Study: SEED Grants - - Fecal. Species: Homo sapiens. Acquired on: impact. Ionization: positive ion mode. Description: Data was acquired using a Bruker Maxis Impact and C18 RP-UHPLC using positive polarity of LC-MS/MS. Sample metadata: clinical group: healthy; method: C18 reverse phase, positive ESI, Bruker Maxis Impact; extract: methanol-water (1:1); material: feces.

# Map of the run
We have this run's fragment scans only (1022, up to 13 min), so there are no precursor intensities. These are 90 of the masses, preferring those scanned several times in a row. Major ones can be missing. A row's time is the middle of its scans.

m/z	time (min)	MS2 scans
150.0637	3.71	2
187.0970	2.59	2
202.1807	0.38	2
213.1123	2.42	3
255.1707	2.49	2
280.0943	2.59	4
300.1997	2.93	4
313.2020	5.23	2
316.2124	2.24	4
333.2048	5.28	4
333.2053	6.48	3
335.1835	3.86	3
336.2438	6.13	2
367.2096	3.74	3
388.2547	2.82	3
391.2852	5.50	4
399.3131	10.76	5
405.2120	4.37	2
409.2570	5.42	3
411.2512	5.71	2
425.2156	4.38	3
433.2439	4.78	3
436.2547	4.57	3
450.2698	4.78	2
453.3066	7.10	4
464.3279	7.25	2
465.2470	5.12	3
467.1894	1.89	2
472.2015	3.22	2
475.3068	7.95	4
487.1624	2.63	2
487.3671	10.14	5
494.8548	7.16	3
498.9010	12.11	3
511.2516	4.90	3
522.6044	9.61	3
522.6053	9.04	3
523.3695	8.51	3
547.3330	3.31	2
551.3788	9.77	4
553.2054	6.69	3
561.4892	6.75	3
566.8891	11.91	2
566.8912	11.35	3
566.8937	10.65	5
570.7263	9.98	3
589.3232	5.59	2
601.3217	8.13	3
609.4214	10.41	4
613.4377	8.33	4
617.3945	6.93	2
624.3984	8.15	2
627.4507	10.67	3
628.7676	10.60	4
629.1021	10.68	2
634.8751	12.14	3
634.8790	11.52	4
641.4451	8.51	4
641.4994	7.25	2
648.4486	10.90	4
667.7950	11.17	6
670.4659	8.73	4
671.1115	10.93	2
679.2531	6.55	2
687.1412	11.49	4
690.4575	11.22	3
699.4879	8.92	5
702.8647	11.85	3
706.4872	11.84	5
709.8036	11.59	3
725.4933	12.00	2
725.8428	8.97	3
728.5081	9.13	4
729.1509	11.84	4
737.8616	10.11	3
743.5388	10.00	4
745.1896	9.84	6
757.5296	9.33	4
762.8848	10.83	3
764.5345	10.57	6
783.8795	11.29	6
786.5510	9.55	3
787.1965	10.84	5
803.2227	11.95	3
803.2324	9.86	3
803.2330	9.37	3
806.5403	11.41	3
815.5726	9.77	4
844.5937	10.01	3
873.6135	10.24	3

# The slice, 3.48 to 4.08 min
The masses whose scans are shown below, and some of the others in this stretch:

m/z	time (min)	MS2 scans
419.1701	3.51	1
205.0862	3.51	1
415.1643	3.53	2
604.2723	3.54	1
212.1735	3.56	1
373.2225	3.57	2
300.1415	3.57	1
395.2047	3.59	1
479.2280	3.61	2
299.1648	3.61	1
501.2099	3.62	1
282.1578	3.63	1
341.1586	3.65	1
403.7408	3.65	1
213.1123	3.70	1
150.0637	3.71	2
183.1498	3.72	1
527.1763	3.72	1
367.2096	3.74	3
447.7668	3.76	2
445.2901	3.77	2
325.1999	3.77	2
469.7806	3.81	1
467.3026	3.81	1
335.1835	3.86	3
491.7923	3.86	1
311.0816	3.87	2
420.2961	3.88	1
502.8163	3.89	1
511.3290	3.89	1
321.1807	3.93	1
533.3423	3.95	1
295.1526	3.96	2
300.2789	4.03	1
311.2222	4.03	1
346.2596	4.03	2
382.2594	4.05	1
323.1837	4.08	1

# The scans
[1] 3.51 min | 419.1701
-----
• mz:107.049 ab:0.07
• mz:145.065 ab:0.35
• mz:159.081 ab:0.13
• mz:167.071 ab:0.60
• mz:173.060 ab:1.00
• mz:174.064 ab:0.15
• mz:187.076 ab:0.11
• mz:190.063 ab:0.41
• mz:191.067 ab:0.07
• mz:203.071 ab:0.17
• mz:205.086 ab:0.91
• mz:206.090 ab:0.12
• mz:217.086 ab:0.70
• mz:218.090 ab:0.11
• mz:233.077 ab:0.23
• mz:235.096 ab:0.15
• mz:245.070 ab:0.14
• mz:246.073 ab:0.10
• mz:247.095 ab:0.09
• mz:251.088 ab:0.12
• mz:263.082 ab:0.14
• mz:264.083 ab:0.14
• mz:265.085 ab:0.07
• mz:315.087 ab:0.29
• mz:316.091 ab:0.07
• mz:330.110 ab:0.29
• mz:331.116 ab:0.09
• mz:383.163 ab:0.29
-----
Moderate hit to syringaresinol, COc1cc(C2OCC3C(c4cc(OC)c(O)c(OC)c4)OCC23)cc(OC)c1O; C22H26O8 as [M+H]+. The formula is firmer than the structure. Belongs to Lignans, neolignans and related compounds / Furanoid lignans.
Assigned peaks:
145.065 C10H9O+
159.081 C11H11O+
167.071 C9H11O3+
173.060 C11H9O2+
187.076 C12H11O2+
190.063 C11H10O3+•
203.071 C12H11O3+
205.086 C12H13O3+
217.086 C13H13O3+
235.096 C13H15O4+ loss of C9H12O4
315.087 C17H15O6+ loss of C5H12O2
330.110 C18H18O6+•

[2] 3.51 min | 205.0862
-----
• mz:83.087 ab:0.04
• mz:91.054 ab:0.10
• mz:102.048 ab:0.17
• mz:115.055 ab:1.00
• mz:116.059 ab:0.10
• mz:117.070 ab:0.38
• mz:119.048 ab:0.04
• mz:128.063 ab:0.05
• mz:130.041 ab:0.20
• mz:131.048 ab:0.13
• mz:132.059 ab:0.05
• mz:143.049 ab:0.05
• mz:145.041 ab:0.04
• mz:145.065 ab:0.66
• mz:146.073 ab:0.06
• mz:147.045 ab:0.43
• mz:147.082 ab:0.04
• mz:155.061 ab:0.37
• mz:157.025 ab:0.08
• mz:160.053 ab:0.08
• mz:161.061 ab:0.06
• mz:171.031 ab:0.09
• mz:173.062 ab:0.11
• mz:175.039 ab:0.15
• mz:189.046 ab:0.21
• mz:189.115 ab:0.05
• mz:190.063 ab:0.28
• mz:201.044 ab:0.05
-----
The ion is C12H13O3+.
Assigned peaks:
91.054 C7H7+ loss of C5H6O3
115.055 C9H7+ loss of C3H6O3
117.070 C9H9+ loss of C3H4O3
145.065 C10H9O+ loss of C2H4O2
147.045 C9H7O2+ loss of C3H6O
161.061 C10H9O2+ loss of C2H4O
175.039 C10H7O3+ loss of C2H6
190.063 C11H10O3+•

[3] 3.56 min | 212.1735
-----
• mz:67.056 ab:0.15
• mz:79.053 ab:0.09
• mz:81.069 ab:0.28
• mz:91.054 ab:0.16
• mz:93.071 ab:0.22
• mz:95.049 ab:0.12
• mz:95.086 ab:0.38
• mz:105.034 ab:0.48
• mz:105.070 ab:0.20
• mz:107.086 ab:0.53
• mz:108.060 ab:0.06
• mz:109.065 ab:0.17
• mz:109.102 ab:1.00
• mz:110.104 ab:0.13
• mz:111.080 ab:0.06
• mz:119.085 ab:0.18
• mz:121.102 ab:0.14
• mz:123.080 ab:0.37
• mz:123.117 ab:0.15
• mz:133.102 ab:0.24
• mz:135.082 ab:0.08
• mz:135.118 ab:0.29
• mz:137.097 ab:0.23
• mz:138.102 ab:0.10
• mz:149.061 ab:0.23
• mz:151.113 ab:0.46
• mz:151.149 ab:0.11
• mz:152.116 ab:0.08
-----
Small ions: 81.069 C6H9+. No confident formula. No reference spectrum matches.

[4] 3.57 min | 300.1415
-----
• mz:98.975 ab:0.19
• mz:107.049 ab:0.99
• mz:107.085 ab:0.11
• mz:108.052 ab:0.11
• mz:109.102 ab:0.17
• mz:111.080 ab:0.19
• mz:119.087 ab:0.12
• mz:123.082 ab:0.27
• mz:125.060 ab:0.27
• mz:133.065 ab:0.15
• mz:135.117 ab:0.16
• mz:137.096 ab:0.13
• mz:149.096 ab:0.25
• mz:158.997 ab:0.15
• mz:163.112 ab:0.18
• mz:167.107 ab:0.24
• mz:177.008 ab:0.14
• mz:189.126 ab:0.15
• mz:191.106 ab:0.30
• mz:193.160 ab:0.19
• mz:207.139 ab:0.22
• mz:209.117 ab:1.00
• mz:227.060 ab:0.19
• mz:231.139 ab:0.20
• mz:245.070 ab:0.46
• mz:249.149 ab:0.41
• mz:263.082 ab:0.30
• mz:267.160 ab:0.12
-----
Probably not a sample metabolite as such: calcium adduct ion, CaC17H24O2+.

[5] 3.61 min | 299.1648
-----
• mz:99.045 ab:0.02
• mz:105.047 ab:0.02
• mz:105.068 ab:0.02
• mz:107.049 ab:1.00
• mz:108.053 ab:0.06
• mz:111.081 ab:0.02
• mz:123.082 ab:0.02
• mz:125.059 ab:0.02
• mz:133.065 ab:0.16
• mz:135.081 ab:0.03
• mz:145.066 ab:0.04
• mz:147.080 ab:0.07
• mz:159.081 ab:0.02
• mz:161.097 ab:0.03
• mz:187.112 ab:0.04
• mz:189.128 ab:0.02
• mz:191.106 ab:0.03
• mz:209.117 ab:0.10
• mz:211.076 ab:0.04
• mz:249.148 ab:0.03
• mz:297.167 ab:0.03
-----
The ion is C19H23O3+.
Assigned peaks:
107.049 C7H7O+ loss of C12H16O2
133.065 C9H9O+ loss of C10H14O2
145.066 C10H9O+ loss of C9H14O2
147.080 C10H11O+ loss of C9H12O2
209.117 C12H17O3+ loss of C7H6
211.076 C14H11O2+ loss of C5H12O

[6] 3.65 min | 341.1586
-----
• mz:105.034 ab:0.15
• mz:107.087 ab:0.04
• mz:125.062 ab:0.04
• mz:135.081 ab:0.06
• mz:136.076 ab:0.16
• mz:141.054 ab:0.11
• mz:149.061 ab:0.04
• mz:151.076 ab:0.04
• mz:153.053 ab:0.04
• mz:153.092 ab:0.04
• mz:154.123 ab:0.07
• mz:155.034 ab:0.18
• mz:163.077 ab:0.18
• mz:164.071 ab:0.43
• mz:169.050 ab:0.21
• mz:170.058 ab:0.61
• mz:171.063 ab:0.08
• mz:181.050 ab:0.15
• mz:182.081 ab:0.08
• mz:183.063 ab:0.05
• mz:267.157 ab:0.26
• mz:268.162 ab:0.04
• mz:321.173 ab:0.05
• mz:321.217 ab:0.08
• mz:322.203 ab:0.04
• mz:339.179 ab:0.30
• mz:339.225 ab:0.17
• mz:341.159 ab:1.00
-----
Small ions: 153.092 C9H13O2+, 135.081 C9H11O+. No confident formula. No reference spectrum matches.

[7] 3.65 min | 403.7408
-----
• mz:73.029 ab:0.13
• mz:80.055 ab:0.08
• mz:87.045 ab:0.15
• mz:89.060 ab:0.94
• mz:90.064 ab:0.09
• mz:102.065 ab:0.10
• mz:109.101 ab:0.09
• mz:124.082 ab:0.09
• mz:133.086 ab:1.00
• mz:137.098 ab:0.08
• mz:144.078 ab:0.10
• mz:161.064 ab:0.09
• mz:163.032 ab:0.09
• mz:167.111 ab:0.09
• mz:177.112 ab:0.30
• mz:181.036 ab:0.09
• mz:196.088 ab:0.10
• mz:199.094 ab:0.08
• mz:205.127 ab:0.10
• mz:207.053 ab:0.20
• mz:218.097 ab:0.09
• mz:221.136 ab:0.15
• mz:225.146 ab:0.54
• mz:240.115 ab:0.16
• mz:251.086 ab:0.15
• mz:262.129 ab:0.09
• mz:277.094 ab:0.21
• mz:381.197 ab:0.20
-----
Small ions: 109.101 C8H13+, 89.060 C4H9O2+, 87.045 C4H7O2+, 73.029 C3H5O2+. Often a marker: 89.060 (polyethylene glycol unit); isomers are possible. No confident formula. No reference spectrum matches.

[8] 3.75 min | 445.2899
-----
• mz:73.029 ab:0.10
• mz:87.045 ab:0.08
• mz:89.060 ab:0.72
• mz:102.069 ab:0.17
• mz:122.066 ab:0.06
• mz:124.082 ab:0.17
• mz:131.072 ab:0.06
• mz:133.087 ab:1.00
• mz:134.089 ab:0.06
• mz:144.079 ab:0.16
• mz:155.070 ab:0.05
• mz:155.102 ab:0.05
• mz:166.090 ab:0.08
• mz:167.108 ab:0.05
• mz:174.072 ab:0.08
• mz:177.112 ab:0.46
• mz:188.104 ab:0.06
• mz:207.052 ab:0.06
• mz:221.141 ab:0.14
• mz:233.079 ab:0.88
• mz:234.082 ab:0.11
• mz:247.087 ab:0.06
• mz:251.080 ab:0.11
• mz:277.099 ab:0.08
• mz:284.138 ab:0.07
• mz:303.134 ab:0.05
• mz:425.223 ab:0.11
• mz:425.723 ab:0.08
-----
Small ions: 133.087 C6H13O3+, 89.060 C4H9O2+, 87.045 C4H7O2+, 73.029 C3H5O2+. Often a marker: 133.087 (polyethylene glycol unit), 89.060 (polyethylene glycol unit); isomers are possible. No confident formula. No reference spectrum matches.

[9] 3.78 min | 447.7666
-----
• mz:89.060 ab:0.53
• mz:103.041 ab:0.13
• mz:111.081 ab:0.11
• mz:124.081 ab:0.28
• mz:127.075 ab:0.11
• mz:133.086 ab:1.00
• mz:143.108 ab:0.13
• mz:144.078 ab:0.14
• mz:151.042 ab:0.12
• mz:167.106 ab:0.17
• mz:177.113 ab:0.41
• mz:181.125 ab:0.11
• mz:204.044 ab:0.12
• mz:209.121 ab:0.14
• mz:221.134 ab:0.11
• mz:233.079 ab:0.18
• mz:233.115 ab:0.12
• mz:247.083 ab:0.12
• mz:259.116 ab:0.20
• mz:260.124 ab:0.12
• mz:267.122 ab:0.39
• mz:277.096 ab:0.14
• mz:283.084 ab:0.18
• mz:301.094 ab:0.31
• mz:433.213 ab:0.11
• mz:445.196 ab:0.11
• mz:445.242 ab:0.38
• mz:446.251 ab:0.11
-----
Small ions: 143.108 C8H15O2+, 133.086 C6H13O3+, 111.081 C7H11O+, 89.060 C4H9O2+. Often a marker: 133.086 (polyethylene glycol unit), 89.060 (polyethylene glycol unit); isomers are possible. No confident formula. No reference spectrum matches.

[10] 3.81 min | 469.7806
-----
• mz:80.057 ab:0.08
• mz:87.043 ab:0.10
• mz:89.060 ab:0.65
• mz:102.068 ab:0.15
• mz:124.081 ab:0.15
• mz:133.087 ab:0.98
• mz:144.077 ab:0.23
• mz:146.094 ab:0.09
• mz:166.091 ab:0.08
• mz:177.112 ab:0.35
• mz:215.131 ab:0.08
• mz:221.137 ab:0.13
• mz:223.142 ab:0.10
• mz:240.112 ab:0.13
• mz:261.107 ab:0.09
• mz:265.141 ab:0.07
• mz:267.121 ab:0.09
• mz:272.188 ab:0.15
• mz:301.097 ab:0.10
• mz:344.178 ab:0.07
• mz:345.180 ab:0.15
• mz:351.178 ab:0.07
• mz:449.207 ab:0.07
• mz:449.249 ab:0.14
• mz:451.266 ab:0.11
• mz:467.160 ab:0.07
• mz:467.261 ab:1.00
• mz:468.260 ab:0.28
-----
Small ions: 133.087 C6H13O3+, 89.060 C4H9O2+. Often a marker: 133.087 (polyethylene glycol unit), 89.060 (polyethylene glycol unit); isomers are possible. No confident formula. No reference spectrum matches.

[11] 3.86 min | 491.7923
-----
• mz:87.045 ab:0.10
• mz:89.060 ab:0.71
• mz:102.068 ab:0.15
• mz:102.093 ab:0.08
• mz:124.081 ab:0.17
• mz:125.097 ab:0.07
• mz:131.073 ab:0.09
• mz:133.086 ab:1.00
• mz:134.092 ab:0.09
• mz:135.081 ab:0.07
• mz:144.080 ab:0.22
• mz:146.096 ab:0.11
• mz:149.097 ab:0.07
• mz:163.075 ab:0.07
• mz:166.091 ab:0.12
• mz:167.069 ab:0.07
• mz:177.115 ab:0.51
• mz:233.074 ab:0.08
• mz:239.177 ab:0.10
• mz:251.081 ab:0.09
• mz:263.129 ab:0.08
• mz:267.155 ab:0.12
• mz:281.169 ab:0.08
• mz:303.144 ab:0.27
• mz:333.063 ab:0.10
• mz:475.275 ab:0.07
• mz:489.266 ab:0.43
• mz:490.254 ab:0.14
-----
Small ions: 135.081 C9H11O+, 133.086 C6H13O3+, 125.097 C8H13O+, 89.060 C4H9O2+. Often a marker: 133.086 (polyethylene glycol unit), 89.060 (polyethylene glycol unit); isomers are possible. No confident formula. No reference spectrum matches.

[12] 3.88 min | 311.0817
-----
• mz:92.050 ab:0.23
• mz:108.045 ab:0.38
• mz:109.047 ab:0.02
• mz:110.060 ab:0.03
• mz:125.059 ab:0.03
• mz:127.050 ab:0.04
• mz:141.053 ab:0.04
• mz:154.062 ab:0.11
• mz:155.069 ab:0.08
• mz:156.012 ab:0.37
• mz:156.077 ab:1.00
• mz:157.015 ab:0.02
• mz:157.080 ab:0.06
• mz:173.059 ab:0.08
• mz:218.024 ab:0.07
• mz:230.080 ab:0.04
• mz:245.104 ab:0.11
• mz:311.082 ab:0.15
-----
Likely Sulfadimethoxine, COc1cc(NS(=O)(=O)c2ccc(N)cc2)nc(OC)n1 (C12H14N4O4S, [M+H]+). Class: Benzene and substituted derivatives.
Chance of each structure for C12H14N4O4S [M+H]+:
Sulfadimethoxine, COc1cc(NS(=O)(=O)c2ccc(N)cc2)nc(OC)n1, p=0.79
sulphamoprine, COc1cc(OC)nc(NS(=O)(=O)c2ccc(N)cc2)n1, p=0.09
Sulfadoxine, COc1ncnc(NS(=O)(=O)c2ccc(N)cc2)c1OC, p=0.05
something else, p=0.07
Assigned peaks:
92.050 C6H6N+ from *c1ccc(N)cc1
108.045 C6H6NO+
154.062 C6H8N3O2+ from *Nc1cc(OC)nc(OC)n1
156.012 C6H6NO2S+ from *S(=O)(=O)c1ccc(N)cc1
156.077 C6H10N3O2+ from *Nc1cc(OC)nc(OC)n1
218.024 C6H8N3O4S+ from *S(=O)(=O)Nc1cc(OC)nc(OC)n1
245.104 C12H13N4O2+ loss of H2O2S
311.082 C12H15N4O4S+ (precursor)

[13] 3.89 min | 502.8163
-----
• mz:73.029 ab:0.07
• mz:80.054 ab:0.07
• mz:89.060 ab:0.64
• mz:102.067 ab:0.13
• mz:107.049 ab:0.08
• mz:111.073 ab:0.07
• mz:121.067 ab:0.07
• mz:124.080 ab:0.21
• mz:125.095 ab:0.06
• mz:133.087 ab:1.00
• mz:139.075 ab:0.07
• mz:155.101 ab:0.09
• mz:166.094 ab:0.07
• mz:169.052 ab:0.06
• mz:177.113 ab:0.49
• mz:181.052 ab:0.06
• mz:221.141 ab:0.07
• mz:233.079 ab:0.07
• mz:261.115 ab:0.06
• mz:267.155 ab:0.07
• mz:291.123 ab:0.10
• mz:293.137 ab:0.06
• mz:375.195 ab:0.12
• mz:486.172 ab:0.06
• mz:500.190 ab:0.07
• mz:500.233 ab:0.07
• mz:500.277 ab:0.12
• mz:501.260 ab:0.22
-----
Small ions: 133.087 C6H13O3+, 89.060 C4H9O2+, 73.029 C3H5O2+. Often a marker: 133.087 (polyethylene glycol unit), 89.060 (polyethylene glycol unit); isomers are possible. No confident formula. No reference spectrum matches.

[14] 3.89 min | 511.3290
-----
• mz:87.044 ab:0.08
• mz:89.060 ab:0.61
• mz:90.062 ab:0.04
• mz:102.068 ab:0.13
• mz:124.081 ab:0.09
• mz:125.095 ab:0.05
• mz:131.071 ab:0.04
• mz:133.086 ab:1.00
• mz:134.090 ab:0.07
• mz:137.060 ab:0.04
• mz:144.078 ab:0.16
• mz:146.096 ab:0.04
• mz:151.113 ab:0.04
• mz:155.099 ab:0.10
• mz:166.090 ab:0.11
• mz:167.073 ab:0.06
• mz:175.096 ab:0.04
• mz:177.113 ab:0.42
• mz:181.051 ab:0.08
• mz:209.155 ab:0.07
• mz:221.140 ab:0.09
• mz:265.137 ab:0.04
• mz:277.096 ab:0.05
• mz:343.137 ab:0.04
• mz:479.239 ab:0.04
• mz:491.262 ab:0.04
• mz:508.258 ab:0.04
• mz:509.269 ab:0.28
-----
Small ions: 89.060 C4H9O2+, 87.044 C4H7O2+. Often a marker: 89.060 (polyethylene glycol unit); isomers are possible. No confident formula. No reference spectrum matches.

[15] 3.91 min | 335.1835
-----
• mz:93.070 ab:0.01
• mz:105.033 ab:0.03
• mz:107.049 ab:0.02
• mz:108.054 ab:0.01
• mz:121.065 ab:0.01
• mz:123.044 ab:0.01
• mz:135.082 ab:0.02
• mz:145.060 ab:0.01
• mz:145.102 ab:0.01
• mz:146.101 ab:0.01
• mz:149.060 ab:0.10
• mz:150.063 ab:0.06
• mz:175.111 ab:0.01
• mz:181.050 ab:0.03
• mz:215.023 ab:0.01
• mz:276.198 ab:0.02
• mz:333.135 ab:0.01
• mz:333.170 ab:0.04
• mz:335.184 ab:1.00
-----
Small ions: 145.102 C11H13+, 135.082 C9H11O+, 121.065 C8H9O+, 93.070 C7H9+. No confident formula. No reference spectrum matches.

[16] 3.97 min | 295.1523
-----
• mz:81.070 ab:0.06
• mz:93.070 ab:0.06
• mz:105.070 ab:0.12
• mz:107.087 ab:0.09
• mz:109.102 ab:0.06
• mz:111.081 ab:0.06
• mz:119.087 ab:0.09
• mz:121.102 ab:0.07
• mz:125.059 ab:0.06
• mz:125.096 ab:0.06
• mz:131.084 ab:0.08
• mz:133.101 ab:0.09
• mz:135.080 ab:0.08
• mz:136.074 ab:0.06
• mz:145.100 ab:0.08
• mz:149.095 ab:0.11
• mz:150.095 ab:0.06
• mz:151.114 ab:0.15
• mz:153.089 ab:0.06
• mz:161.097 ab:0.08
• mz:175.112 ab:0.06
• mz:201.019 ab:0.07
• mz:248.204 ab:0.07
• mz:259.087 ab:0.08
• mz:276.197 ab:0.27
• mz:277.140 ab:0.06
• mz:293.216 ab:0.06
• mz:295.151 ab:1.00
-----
Precursor loses C6H10O4 to 149.095. Small ions: 133.101 C10H13+, 121.102 C9H13+, 119.087 C9H11+, 109.102 C8H13+, 105.070 C8H9+, 93.070 C7H9+, 81.070 C6H9+. No confident formula. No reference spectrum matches.

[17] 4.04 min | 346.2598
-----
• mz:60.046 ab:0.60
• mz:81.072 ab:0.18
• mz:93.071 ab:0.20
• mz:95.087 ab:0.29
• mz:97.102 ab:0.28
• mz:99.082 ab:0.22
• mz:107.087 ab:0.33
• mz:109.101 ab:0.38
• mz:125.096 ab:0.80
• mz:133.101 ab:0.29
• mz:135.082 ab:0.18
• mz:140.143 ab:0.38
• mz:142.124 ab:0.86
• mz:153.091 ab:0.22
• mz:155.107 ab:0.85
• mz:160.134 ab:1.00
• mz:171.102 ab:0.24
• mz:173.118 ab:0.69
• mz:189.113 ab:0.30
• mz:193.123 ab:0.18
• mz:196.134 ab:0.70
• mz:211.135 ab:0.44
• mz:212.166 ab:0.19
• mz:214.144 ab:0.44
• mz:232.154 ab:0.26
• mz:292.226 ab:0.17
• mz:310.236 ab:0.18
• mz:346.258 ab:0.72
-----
Ranked ion formulas (unconfirmed): C18H36NO5+ 0.87. Top candidate: [M+H]+ of C18H35NO5. If C18H36NO5+: assigned product ions: 232.154 C11H22NO4+, 214.144 C11H20NO3+, 212.166 C12H22NO2+, 189.113 C9H17O4+, 173.118 C9H17O3+, 171.102 C9H15O3+, 160.134 C8H18NO2+, 155.107 C9H15O2+, 153.091 C9H13O2+, 142.124 C8H16NO+, 140.143 C9H18N+, 133.101 C10H13+, 125.096 C8H13O+, 109.101 C8H13+, 107.087 C8H11+, 99.082 C6H11O+, 97.102 C7H13+, 93.071 C7H9+. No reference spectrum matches.

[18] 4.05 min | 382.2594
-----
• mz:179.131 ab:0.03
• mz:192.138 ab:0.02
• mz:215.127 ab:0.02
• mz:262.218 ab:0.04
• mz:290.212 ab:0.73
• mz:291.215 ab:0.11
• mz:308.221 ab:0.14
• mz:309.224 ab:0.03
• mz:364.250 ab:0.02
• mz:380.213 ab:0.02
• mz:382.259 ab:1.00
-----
C21H36NO5+; most likely C21H35NO5 as [M+H]+. No structure assigned.
Assigned peaks:
262.218 C17H28NO+ loss of C4H8O4
290.212 C18H28NO2+ loss of C3H8O3
308.221 C18H30NO3+ loss of C3H6O2
382.259 C21H36NO5+ (precursor)

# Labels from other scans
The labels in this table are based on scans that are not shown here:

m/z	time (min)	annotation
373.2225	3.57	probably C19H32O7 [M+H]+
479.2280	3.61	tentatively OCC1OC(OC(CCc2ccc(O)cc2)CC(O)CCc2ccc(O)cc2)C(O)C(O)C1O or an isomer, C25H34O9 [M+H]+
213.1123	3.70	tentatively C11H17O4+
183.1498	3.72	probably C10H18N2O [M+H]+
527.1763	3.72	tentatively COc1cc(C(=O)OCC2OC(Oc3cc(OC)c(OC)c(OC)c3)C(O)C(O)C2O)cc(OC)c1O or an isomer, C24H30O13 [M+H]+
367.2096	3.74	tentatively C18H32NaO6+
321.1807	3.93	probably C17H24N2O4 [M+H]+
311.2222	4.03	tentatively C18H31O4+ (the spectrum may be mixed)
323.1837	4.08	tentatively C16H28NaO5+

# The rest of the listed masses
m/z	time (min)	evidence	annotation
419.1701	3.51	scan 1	tentatively syringaresinol or an isomer, C22H26O8 [M+H]+
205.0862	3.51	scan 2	C12H13O3+
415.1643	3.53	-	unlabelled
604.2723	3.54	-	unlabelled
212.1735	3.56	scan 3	unlabelled
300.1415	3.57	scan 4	probably a calcium adduct ion
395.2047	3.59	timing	probably [M+Na]+ of the molecule that gives 373.2225 (C19H32O7)
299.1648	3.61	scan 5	C19H23O3+
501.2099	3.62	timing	probably [M+Na]+ of the molecule that gives 479.2280 (C25H34O9)
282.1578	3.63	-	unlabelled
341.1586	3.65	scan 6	unlabelled
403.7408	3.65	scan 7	unlabelled
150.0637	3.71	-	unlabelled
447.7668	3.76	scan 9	unlabelled
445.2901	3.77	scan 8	unlabelled
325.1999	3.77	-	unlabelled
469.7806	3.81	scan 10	unlabelled
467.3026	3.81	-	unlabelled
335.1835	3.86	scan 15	unlabelled
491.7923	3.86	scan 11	unlabelled
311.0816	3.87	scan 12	likely Sulfadimethoxine, C12H14N4O4S [M+H]+, often an added standard
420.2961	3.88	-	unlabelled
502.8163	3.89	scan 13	unlabelled
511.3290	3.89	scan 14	unlabelled
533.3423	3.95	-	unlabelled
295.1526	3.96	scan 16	unlabelled
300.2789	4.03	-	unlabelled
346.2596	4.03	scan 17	unlabelled
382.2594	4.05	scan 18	probably C21H35NO5 [M+H]+

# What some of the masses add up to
- At 3.57 min, 2 masses probably come from one molecule, C19H32O7: 373.2225 [M+H]+ and 395.2047 [M+Na]+.
- At 3.61 min, 2 masses probably come from one molecule, tentatively OCC1OC(OC(CCc2ccc(O)cc2)CC(O)CCc2ccc(O)cc2)C(O)C(O)C1O or an isomer (C25H34O9): 479.2280 [M+H]+ and 501.2099 [M+Na]+.